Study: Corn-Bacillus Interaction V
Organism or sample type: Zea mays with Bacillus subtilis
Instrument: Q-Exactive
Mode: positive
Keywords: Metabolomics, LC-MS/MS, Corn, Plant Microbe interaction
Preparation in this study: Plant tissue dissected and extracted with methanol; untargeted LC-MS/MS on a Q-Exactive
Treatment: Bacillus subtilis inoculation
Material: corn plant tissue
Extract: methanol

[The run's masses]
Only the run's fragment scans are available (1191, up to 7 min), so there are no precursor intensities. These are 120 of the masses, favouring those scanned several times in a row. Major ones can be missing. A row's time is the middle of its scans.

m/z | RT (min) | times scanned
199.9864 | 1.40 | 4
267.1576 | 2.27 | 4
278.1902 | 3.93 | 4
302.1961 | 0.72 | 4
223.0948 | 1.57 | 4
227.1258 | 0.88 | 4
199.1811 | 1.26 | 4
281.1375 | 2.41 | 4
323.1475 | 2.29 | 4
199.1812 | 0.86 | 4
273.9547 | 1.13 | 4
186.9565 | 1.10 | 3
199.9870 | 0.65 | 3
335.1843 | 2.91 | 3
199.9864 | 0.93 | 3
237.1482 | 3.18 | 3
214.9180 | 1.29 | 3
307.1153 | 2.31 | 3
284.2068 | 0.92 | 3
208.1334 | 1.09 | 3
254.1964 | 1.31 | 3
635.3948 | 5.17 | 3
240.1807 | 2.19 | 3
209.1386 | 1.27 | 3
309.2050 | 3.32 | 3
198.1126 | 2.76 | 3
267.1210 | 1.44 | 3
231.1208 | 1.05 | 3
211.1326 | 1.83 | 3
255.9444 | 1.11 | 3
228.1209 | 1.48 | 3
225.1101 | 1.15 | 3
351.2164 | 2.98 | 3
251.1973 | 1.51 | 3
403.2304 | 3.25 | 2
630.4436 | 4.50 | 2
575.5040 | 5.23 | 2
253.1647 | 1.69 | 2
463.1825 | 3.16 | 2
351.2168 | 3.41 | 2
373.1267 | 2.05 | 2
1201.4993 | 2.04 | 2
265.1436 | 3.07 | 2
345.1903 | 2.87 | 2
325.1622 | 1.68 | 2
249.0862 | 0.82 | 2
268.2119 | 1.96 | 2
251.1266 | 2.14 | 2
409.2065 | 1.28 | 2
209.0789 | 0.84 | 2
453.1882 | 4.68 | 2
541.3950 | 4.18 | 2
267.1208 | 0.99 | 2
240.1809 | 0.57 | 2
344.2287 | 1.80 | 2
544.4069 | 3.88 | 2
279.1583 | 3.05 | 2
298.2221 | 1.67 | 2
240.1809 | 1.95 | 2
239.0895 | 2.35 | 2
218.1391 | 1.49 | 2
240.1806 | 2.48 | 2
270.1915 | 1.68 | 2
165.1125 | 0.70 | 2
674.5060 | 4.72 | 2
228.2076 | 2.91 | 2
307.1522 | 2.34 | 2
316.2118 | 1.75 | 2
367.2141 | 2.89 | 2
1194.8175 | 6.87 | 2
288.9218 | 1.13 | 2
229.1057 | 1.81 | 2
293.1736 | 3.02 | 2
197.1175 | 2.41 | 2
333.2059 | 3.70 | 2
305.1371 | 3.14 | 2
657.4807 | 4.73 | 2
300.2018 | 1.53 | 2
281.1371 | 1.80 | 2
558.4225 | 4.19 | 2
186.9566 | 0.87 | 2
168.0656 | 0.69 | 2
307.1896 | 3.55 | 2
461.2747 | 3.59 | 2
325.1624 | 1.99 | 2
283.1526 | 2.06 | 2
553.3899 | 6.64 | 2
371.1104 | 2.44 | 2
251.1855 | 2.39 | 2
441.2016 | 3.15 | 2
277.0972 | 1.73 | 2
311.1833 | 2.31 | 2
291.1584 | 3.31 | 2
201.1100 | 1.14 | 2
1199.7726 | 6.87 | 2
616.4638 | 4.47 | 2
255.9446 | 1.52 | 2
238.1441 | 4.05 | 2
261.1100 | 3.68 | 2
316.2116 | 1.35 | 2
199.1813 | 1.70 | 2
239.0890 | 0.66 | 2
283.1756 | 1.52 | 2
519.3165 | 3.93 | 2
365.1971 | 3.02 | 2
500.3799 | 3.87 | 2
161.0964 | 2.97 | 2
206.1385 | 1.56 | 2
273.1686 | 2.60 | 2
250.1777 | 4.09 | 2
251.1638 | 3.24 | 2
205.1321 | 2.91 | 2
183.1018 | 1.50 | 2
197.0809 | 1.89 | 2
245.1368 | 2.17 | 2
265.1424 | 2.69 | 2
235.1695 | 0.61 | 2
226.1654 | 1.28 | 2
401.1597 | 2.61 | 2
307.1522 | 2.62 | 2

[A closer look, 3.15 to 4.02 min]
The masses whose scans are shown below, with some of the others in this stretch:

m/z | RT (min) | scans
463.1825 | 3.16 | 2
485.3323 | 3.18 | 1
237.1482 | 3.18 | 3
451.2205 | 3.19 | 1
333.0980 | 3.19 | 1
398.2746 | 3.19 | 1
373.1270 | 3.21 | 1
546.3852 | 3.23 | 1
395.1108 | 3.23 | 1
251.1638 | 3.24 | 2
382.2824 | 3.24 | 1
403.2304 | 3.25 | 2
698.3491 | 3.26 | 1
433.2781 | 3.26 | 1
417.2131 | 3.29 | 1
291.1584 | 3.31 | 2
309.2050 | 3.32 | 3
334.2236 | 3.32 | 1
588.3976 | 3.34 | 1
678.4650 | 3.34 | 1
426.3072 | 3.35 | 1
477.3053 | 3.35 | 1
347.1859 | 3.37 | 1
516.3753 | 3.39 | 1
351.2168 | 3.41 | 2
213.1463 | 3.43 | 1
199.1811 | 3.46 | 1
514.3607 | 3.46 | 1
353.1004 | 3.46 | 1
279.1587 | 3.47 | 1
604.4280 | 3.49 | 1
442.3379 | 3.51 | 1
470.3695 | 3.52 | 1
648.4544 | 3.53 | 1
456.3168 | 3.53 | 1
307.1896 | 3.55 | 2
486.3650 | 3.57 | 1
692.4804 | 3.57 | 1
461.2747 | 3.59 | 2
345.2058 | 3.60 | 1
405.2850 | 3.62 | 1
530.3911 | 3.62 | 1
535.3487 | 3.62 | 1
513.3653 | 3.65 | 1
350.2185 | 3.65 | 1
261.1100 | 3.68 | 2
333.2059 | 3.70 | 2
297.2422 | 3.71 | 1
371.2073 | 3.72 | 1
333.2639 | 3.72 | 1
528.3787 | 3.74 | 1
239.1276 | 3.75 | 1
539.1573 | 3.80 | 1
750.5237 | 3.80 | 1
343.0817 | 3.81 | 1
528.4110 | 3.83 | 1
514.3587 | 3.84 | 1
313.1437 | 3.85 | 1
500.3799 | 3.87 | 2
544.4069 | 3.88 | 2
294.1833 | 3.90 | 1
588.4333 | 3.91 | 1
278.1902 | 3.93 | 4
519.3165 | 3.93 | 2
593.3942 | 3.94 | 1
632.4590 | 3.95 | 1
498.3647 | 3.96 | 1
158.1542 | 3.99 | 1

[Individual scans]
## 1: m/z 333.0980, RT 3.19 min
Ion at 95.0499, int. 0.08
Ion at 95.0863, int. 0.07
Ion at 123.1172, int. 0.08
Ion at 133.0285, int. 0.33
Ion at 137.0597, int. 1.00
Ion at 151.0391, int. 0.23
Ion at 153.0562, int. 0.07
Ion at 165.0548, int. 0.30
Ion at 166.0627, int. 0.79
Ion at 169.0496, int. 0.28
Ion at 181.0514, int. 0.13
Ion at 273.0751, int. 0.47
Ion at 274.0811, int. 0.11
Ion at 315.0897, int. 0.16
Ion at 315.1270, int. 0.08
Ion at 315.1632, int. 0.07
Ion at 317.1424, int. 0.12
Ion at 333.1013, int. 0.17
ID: Ion formula C17H17O7+; adduct and structure open. Estimated probability 0.96.
Peaks: 95.0499 = C6H7O+ | 95.0863 = C7H11+ | 133.0285 = C8H5O2+ | 137.0597 = C8H9O2+ | 151.0391 = C8H7O3+ | 165.0548 = C9H9O3+ | 166.0627 = C9H10O3+• | 169.0496 = C8H9O4+ | 273.0751 = C15H13O5+ loss of C2H4O2
Possible structures for C17H16O7 [M+H]+ (probability): Evernic acid, COc1cc(C)c(C(=O)Oc2cc(C)c(C(=O)O)c(O)c2)c(O)c1: 25% | not listed: 75%

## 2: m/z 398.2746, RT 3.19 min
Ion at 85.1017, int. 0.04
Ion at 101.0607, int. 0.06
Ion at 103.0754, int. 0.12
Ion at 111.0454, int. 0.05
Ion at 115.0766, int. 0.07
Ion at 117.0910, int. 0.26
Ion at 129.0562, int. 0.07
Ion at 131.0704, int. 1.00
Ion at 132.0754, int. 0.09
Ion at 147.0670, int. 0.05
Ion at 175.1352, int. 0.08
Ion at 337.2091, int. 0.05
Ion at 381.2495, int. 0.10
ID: Likely formula C18H36O8 ([M+NH4]+, ion C18H40NO8+). Estimated probability 0.92. Class: Organooxygen compounds.
Peaks: 85.1017 = C6H13+ | 101.0607 = C5H9O2+ | 103.0754 = C5H11O2+ | 117.0910 = C6H13O2+ | 131.0704 = C6H11O3+ | 381.2495 = C18H37O8+ loss of NH3
Possible structures for C18H36O8 [M+NH4]+ (probability): CC(O)COC(C)COC(C)COC(C)COC(C)COC(C)C(=O)O (in silico): 14% | CC(O)COC(C)COC(C)COC(C)C(=O)OC(C)COC(C)CO: 5% | not listed: 81%

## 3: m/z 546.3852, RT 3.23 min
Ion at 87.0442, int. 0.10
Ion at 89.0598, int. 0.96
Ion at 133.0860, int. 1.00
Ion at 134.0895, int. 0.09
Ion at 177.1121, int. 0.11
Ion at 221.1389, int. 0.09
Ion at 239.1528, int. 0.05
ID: Likely formula C25H52O11 ([M+NH4]+, ion C25H56NO11+). Estimated probability 0.96. Class: Organooxygen compounds.
Peaks: 87.0442 = C4H7O2+ | 89.0598 = C4H9O2+ | 133.0860 = C6H13O3+ | 177.1121 = C8H17O4+ | 221.1389 = C10H21O5+
Possible structures for C25H52O11 [M+NH4]+ (probability): CC(CO)OCC(C)OCC(C)OCC(C)OCC(C)OCCOCCOCCOCCOCCO (in silico): 11% | CC(O)COC(C)COC(C)COC(C)COC(C)COCCOCCOCCOCCOCCO (in silico): 5% | not listed: 84%

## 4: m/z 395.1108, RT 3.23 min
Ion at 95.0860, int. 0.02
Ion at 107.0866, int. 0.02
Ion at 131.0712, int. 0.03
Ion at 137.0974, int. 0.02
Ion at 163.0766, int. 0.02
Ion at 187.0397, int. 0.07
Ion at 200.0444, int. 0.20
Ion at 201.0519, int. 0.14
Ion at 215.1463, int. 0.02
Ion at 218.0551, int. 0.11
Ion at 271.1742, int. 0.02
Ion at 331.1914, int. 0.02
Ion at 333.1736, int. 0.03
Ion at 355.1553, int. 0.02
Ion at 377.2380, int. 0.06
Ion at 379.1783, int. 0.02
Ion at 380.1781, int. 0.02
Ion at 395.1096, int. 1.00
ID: Ion formula C20H20NaO7+; adduct and structure open. Estimated probability 0.91.
Peaks: 95.0860 = C7H11+ | 131.0712 = C6H11O3+ | 187.0397 = C11H7O3+ | 200.0444 = C10H9NaO3+• | 201.0519 = C10H10NaO3+ | 218.0551 = C10H11NaO4+• | 395.1096 = precursor

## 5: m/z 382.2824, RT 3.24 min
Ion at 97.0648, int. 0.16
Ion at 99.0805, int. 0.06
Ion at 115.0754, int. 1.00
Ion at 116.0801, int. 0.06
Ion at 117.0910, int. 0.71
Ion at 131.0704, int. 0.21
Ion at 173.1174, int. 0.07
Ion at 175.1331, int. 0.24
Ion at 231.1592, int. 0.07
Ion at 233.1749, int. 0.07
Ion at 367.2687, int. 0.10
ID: Likely formula C18H36O7 ([M+NH4]+, ion C18H40NO7+). Estimated probability 0.97. Class: Organooxygen compounds.
Peaks: 97.0648 = C6H9O+ | 99.0805 = C6H11O+ | 115.0754 = C6H11O2+ | 117.0910 = C6H13O2+ | 131.0704 = C6H11O3+ | 173.1174 = C9H17O3+ | 175.1331 = C9H19O3+ | 233.1749 = C12H25O4+
Possible structures for C18H36O7 [M+NH4]+ (probability): CC(O)COC(C)COC(C)COC(C)COC(C)COCC1CO1 (in silico): 7% | CC(O)COC(C)COCC(C)OCC(C)OCC1COC(C)(C)O1: 4% | CC(=O)COCC(C)OCC(C)OCC(C)OCC(C)OCC(C)O (in silico): 3% | not listed: 86%

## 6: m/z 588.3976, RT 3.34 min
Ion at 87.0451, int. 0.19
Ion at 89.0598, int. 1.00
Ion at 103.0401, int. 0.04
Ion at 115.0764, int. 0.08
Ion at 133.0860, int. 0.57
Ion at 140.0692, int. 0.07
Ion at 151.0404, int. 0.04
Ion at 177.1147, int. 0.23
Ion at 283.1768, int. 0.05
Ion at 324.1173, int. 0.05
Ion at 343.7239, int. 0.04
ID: Ion formula C27H58NO12+; adduct and structure open. Estimated probability 0.90.
Peaks: 87.0451 = C4H7O2+ | 89.0598 = C4H9O2+ | 115.0764 = C6H11O2+ | 133.0860 = C6H13O3+ | 177.1147 = C11H15NO+•

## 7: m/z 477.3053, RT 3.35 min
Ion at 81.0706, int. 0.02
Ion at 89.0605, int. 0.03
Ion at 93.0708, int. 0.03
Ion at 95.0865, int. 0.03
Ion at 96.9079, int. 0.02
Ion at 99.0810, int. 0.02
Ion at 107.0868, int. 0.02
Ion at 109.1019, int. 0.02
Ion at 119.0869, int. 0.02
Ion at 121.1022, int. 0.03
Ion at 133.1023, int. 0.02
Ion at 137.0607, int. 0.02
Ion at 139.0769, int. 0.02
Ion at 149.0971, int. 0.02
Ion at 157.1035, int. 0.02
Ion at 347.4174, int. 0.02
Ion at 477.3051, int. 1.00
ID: Likely formula C22H46O9 ([M+Na]+, ion C22H46NaO9+). Estimated probability 0.72. Class: Organooxygen compounds. Another ion of the same compound would help confirm this.
Peaks: 81.0706 = C6H9+ | 89.0605 = C4H9O2+ | 93.0708 = C7H9+ | 95.0865 = C7H11+ | 99.0810 = C6H11O+ | 109.1019 = C8H13+ | 121.1022 = C9H13+ | 137.0607 = C8H9O2+ | 149.0971 = C10H13O+ | 477.3051 = precursor

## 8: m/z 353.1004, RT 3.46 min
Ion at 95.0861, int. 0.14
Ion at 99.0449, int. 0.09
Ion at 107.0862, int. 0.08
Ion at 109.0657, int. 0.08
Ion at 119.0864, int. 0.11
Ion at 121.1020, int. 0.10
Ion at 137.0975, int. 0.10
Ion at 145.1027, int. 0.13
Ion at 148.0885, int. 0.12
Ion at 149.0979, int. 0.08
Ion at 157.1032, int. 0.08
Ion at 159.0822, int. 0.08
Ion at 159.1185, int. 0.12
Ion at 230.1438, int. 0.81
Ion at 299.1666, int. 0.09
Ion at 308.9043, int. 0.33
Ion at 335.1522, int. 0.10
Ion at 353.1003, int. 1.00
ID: Tentative composition C18H18NaO6+.

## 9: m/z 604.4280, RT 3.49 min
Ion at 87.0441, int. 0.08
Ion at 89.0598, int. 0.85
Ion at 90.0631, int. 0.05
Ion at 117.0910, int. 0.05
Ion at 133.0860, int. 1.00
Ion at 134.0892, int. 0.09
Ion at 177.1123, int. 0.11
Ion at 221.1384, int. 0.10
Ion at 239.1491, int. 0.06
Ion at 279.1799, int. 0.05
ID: Likely formula C28H58O12 ([M+NH4]+, ion C28H62NO12+). Estimated probability 0.93. Class: Organooxygen compounds.
Peaks: 87.0441 = C4H7O2+ | 89.0598 = C4H9O2+ | 117.0910 = C6H13O2+ | 133.0860 = C6H13O3+ | 177.1123 = C8H17O4+ | 221.1384 = C10H21O5+ | 239.1491 = C10H23O6+ | 279.1799 = C13H27O6+
Possible structures for C28H58O12 [M+NH4]+ (probability): CC(CO)OCC(C)OCC(C)OCC(C)OCC(C)OCC(C)OCCOCCOCCOCCOCCO (in silico): 9% | CC(O)COC(C)COC(C)COC(C)COC(C)COC(C)COCCOCCOCCOCCOCCO (in silico): 4% | not listed: 87%

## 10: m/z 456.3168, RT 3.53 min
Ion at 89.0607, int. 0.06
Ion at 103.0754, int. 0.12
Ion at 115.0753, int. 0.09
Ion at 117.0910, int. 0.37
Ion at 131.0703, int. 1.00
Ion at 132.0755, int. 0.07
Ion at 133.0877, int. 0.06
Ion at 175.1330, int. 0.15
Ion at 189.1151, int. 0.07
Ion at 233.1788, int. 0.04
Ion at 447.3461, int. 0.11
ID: Likely formula C21H42O9 ([M+NH4]+, ion C21H46NO9+). Estimated probability 0.96. Class: Organooxygen compounds.
Peaks: 89.0607 = C4H9O2+ | 103.0754 = C5H11O2+ | 115.0753 = C6H11O2+ | 117.0910 = C6H13O2+ | 131.0703 = C6H11O3+ | 175.1330 = C9H19O3+
Possible structures for C21H42O9 [M+NH4]+ (probability): CC(O)COC(C)COC(C)COC(C)COC(C)COC(C)COC(C)C(=O)O (in silico): 19% | CC(O)COC(C)COC(C)COC(C)COC(C)COC(C)COCCC(=O)O: 8% | not listed: 73%

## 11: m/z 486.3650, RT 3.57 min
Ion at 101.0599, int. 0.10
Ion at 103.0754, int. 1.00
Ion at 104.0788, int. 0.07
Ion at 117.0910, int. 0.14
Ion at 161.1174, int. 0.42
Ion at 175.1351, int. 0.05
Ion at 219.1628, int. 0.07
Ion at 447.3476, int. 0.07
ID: Likely formula C23H48O9 ([M+NH4]+, ion C23H52NO9+). Estimated probability 0.96.
Peaks: 101.0599 = C5H9O2+ | 103.0754 = C5H11O2+ | 117.0910 = C6H13O2+ | 161.1174 = C8H17O3+

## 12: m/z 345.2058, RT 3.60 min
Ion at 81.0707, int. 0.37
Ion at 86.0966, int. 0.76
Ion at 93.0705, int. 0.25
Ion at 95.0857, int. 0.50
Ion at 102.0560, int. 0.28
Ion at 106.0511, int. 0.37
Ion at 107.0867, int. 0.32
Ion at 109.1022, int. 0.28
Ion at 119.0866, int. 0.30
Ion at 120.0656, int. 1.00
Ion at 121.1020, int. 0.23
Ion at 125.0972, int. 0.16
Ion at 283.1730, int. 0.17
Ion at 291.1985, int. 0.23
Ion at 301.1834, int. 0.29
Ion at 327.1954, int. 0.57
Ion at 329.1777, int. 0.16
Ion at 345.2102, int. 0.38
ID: Precursor loses H2O to 327.1954. By mass alone: 121.1020 C9H13+, 120.0656 C4H10NO3+, 95.0857 C7H11+, 93.0705 C7H9+, 86.0966 C5H12N+.

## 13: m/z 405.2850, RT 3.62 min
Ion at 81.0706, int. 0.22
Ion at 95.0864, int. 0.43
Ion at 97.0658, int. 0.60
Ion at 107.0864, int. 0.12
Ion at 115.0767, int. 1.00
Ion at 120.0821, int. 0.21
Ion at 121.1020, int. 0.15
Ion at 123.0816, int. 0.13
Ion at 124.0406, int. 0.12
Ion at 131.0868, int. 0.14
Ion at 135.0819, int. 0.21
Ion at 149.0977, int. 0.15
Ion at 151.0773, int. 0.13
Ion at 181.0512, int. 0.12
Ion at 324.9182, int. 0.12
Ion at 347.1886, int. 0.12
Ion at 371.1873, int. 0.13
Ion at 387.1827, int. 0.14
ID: By mass alone: 121.1020 C9H13+, 107.0864 C8H11+, 81.0706 C6H9+.

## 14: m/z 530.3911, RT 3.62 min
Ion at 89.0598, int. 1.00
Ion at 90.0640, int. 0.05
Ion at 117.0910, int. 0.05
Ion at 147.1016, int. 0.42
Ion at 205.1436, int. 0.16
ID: Likely formula C25H52O10 ([M+NH4]+, ion C25H56NO10+). Estimated probability 0.94.
Peaks: 89.0598 = C4H9O2+ | 117.0910 = C6H13O2+ | 147.1016 = C7H15O3+ | 205.1436 = C10H21O4+
Possible structures for C25H52O10 [M+NH4]+ (probability): CC(CO)OCC(C)OCC(C)OCC(C)OCC(C)OCC(C)OCC(C)OCCOCCO (in silico): 8% | COCC(O)COC(C)COC(C)COC(C)COC(C)COC(C)COC(C)COC(C)CO: 3% | not listed: 89%

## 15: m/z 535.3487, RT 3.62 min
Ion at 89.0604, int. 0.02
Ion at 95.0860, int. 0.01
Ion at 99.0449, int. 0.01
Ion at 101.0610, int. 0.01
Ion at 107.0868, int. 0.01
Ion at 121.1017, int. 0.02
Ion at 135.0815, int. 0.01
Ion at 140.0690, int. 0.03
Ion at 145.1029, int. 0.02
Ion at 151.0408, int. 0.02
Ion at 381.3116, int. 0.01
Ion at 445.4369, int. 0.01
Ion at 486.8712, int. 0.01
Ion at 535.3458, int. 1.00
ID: Tentative composition C25H52NaO10+. Another ion of the same compound would help confirm this.

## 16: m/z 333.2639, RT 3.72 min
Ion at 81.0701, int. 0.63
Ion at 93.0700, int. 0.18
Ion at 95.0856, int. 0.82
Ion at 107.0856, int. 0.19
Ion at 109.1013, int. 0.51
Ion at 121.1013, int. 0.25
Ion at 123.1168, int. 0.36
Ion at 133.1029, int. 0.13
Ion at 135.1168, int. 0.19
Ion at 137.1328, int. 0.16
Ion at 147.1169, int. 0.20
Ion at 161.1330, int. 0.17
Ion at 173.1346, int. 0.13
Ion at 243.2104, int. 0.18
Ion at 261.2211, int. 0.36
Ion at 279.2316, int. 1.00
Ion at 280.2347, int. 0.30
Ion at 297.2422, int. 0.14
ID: Likely formula C18H36O5 ([M+H]+, ion C18H37O5+). Estimated probability 0.98. Class: Fatty Acyls.
Peaks: 81.0701 = C6H9+ | 93.0700 = C7H9+ | 95.0856 = C7H11+ | 107.0856 = C8H11+ | 109.1013 = C8H13+ | 121.1013 = C9H13+ | 123.1168 = C9H15+ | 135.1168 = C10H15+ | 137.1328 = C10H17+ | 147.1169 = C11H15+ | 161.1330 = C12H17+ | 243.2104 = C18H27+ | 261.2211 = C18H29O+ | 279.2316 = C18H31O2+ loss of 3 H2O | 297.2422 = C18H33O3+ loss of 2 H2O

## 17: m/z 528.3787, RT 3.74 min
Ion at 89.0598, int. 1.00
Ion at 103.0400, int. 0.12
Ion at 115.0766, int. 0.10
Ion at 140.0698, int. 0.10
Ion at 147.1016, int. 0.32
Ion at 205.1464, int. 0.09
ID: By mass alone: 147.1016 C7H15O3+, 89.0598 C4H9O2+.

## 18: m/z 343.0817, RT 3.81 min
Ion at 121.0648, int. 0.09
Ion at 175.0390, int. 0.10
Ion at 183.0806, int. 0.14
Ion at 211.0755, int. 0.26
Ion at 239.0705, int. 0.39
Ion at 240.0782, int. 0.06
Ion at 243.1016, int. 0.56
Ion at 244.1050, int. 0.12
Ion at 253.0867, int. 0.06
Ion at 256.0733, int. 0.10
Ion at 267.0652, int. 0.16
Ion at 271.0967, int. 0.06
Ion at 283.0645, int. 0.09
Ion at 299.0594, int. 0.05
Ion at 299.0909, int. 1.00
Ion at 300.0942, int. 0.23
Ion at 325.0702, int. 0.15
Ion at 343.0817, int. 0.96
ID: Tentative composition C18H15O7+. Estimated probability 0.77.
Peaks: 121.0648 = C8H9O+ | 175.0390 = C10H7O3+ | 183.0806 = C13H11O+ | 211.0755 = C14H11O2+ | 239.0705 = C15H11O3+ | 243.1016 = C15H15O3+ loss of C3O4 | 253.0867 = C16H13O3+ loss of C2H2O4 | 267.0652 = C16H11O4+ loss of C2H4O3 | 271.0967 = C16H15O4+ loss of C2O3 | 299.0909 = C17H15O5+ loss of CO2 | 325.0702 = C18H13O6+ loss of H2O | 343.0817 = precursor

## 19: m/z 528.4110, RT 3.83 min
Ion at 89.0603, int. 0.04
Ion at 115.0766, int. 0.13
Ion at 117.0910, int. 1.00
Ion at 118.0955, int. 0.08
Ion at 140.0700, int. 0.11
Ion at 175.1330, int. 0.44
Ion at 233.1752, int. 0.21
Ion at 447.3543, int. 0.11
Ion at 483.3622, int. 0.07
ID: Likely formula C26H54O9 ([M+NH4]+, ion C26H58NO9+). Estimated probability 0.95. Class: Organooxygen compounds.
Peaks: 89.0603 = C4H9O2+ | 117.0910 = C6H13O2+ | 175.1330 = C9H19O3+ | 233.1752 = C12H25O4+
Possible structures for C26H54O9 [M+NH4]+ (probability): CCOC(C)COC(C)COC(C)COC(C)COC(C)COC(C)COC(C)COC(C)CO: 24% | CCOCC(C)OCC(C)OCC(C)OCC(C)OCC(C)OCC(C)OCC(C)OCC(C)O: 17% | not listed: 59%

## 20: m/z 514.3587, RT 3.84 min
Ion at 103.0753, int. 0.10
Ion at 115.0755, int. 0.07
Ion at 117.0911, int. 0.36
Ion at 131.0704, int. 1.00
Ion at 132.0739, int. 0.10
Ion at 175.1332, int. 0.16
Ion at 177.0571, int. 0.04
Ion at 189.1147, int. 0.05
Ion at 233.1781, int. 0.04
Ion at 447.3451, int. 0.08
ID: Likely formula C24H48O10 ([M+NH4]+, ion C24H52NO10+). Estimated probability 0.95. Class: Organooxygen compounds.
Peaks: 103.0753 = C5H11O2+ | 115.0755 = C6H11O2+ | 117.0911 = C6H13O2+ | 131.0704 = C6H11O3+ | 175.1332 = C9H19O3+
Possible structures for C24H48O10 [M+NH4]+ (probability): CC(O)COC(C)COC(C)COC(C)COC(C)COC(C)COC(C)COC(C)C(=O)O (in silico): 13% | CC(O)COC(C)COC(C)COC(C)COC(C)COC(C)COC(C)COCCC(=O)O: 10% | CC(O)COC(C)COC(C)COC(C)C(=O)OC(C)COC(C)COC(C)COC(C)CO: 4% | not listed: 73%

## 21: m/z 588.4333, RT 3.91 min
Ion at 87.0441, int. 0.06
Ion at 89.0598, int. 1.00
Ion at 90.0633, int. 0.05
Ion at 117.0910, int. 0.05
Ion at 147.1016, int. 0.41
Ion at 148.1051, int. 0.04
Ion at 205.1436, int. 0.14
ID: Likely formula C28H58O11 ([M+NH4]+, ion C28H62NO11+). Estimated probability 0.96. Class: Organooxygen compounds.
Peaks: 87.0441 = C4H7O2+ | 89.0598 = C4H9O2+ | 117.0910 = C6H13O2+ | 147.1016 = C7H15O3+ | 205.1436 = C10H21O4+
Possible structures for C28H58O11 [M+NH4]+ (probability): CC(CO)OCC(C)OCC(C)OCC(C)OCC(C)OCC(C)OCC(C)OCC(C)OCCOCCO (in silico): 19% | CC(O)COC(C)COC(C)COC(C)COC(C)COC(C)COC(C)COC(C)COCCOCCO (in silico): 3% | not listed: 78%

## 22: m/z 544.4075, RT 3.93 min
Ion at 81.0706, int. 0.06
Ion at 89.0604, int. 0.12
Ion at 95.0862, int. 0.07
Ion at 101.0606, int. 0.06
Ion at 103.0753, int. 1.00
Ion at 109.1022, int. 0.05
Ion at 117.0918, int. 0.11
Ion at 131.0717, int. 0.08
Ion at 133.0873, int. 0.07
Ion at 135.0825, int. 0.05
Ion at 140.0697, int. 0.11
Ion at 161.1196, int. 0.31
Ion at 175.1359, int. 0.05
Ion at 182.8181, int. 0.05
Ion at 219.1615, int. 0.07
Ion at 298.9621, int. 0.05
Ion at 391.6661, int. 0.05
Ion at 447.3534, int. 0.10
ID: Ion formula C26H58NO10+; adduct and structure open. Estimated probability 0.99.
Peaks: 81.0706 = C6H9+ | 89.0604 = C4H9O2+ | 95.0862 = C7H11+ | 101.0606 = C5H9O2+ | 103.0753 = C5H11O2+ | 109.1022 = C8H13+ | 117.0918 = C6H13O2+ | 161.1196 = C11H15N+•

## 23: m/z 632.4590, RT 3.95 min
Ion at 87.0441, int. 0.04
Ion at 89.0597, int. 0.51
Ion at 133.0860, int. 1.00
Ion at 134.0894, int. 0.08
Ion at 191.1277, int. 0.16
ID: Likely formula C30H62O12 ([M+NH4]+, ion C30H66NO12+). Estimated probability 0.90. Class: Organooxygen compounds.
Peaks: 87.0441 = C4H7O2+ | 89.0597 = C4H9O2+ | 133.0860 = C6H13O3+ | 191.1277 = C9H19O4+
Possible structures for C30H62O12 [M+NH4]+ (probability): CC(CO)OCC(C)OCC(C)OCC(C)OCC(C)OCC(C)OCC(C)OCC(C)OCCOCCOCCO (in silico): 10% | not listed: 90%

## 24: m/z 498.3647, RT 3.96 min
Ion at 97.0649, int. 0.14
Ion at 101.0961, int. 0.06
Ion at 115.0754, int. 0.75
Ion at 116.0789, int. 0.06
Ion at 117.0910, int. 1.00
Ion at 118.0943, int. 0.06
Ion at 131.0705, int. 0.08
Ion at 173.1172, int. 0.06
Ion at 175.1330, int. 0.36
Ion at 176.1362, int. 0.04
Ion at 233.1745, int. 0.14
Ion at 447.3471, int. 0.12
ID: Likely formula C24H48O9 ([M+NH4]+, ion C24H52NO9+). Estimated probability 0.91.
Peaks: 97.0649 = C6H9O+ | 101.0961 = C6H13O+ | 115.0754 = C6H11O2+ | 117.0910 = C6H13O2+ | 131.0705 = C6H11O3+ | 173.1172 = C9H17O3+ | 175.1330 = C9H19O3+ | 233.1745 = C12H25O4+

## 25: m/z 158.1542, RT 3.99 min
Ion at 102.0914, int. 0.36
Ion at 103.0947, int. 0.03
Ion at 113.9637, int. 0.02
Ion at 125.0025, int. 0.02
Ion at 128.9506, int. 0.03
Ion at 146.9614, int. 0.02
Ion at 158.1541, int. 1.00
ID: Likely formula C9H19NO ([M+H]+, ion C9H20NO+). Estimated probability 0.97.
Peaks: 102.0914 = C5H12NO+ loss of C4H8 | 158.1541 = precursor

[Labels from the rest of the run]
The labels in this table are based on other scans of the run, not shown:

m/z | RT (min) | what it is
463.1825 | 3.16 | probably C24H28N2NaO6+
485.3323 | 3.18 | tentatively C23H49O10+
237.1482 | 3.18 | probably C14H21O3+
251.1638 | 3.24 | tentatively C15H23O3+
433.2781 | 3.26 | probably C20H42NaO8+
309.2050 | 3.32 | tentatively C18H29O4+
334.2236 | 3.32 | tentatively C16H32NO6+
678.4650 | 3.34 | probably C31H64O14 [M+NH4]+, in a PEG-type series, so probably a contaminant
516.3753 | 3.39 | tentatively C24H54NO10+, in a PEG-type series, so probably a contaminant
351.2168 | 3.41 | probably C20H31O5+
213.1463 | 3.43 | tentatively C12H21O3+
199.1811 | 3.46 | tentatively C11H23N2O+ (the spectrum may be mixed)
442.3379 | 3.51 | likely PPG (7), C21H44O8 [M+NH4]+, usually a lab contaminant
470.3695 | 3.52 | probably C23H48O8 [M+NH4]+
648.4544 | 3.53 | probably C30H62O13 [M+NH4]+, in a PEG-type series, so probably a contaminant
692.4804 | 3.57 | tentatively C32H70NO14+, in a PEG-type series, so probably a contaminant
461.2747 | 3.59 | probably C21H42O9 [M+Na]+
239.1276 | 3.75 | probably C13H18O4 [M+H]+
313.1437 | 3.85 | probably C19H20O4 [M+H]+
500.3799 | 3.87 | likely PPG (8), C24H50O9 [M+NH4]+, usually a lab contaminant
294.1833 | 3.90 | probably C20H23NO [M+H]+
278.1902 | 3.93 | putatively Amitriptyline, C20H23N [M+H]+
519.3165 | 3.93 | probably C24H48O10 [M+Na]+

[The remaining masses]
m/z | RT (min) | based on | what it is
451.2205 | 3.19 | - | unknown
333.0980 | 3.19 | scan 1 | C17H17O7+
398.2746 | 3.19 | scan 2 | probably C18H36O8 [M+NH4]+
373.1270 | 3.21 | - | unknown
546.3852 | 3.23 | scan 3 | probably C25H52O11 [M+NH4]+, in a PEG-type series, so probably a contaminant
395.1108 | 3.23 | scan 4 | C20H20NaO7+
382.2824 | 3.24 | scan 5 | probably C18H36O7 [M+NH4]+, in a PEG-type series, so probably a contaminant
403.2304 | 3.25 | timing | probably [M+Na]+ of the molecule that gives 398.2746 (C18H36O8)
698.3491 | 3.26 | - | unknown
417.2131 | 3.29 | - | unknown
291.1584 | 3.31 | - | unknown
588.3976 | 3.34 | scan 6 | C27H58NO12+, in a PEG-type series, so probably a contaminant
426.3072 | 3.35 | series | likely an ethoxylated polymer, in a series 44.026 Da apart in neutral mass
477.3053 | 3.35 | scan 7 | probably C22H46O9 [M+Na]+
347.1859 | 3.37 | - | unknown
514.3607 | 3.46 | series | likely an ethoxylated polymer, in a series 44.026 Da apart in neutral mass
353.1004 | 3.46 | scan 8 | tentatively C18H18NaO6+
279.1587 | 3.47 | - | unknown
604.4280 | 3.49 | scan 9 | probably C28H58O12 [M+NH4]+, in a PEG-type series, so probably a contaminant
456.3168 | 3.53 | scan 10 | probably C21H42O9 [M+NH4]+
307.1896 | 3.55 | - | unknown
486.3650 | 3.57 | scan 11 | probably C23H48O9 [M+NH4]+, in a PEG-type series, so probably a contaminant
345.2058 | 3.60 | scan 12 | unknown
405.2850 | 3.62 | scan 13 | unknown
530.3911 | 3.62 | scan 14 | probably C25H52O10 [M+NH4]+, in a PEG-type series, so probably a contaminant
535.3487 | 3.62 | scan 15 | tentatively C25H52NaO10+
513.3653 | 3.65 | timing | probably [M+H]+ of the molecule that gives 530.3911 (C25H52O10), in a PEG-type series, so probably a contaminant
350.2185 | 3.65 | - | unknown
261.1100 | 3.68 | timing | probably [M+Na]+ of the molecule that gives 239.1276 (C13H18O4)
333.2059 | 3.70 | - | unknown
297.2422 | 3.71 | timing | probably [M+H-2H2O]+ of the molecule that gives 333.2639 (C18H36O5)
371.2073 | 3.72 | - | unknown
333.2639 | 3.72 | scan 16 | probably C18H36O5 [M+H]+
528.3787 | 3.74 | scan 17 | unknown
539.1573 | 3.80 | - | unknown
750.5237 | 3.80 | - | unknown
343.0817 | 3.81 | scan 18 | tentatively C18H15O7+
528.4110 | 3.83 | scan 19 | probably C26H54O9 [M+NH4]+
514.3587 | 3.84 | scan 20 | probably C24H48O10 [M+NH4]+
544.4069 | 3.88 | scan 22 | C26H58NO10+, in a PEG-type series, so probably a contaminant
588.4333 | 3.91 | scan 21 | probably C28H58O11 [M+NH4]+, in a PEG-type series, so probably a contaminant
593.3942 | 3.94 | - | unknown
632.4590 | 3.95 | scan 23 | probably C30H62O12 [M+NH4]+, in a PEG-type series, so probably a contaminant
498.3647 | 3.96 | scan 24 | probably C24H48O9 [M+NH4]+, in a PEG-type series, so probably a contaminant
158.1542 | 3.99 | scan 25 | probably C9H19NO [M+H]+

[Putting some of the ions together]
- At 3.19 min, 2 masses probably come from one molecule, C18H36O8: 398.2746 [M+NH4]+ and 403.2304 [M+Na]+.
- At 3.62 min, 2 masses probably come from one molecule, C25H52O10, in a PEG-type series, so probably a contaminant: 530.3911 [M+NH4]+ and 513.3653 [M+H]+.
- At 3.72 min, 2 masses probably come from one molecule, C18H36O5: 333.2639 [M+H]+ and 297.2422 [M+H-2H2O]+.
- At 3.75 min, 2 masses probably come from one molecule, C13H18O4: 239.1276 [M+H]+ and 261.1100 [M+Na]+.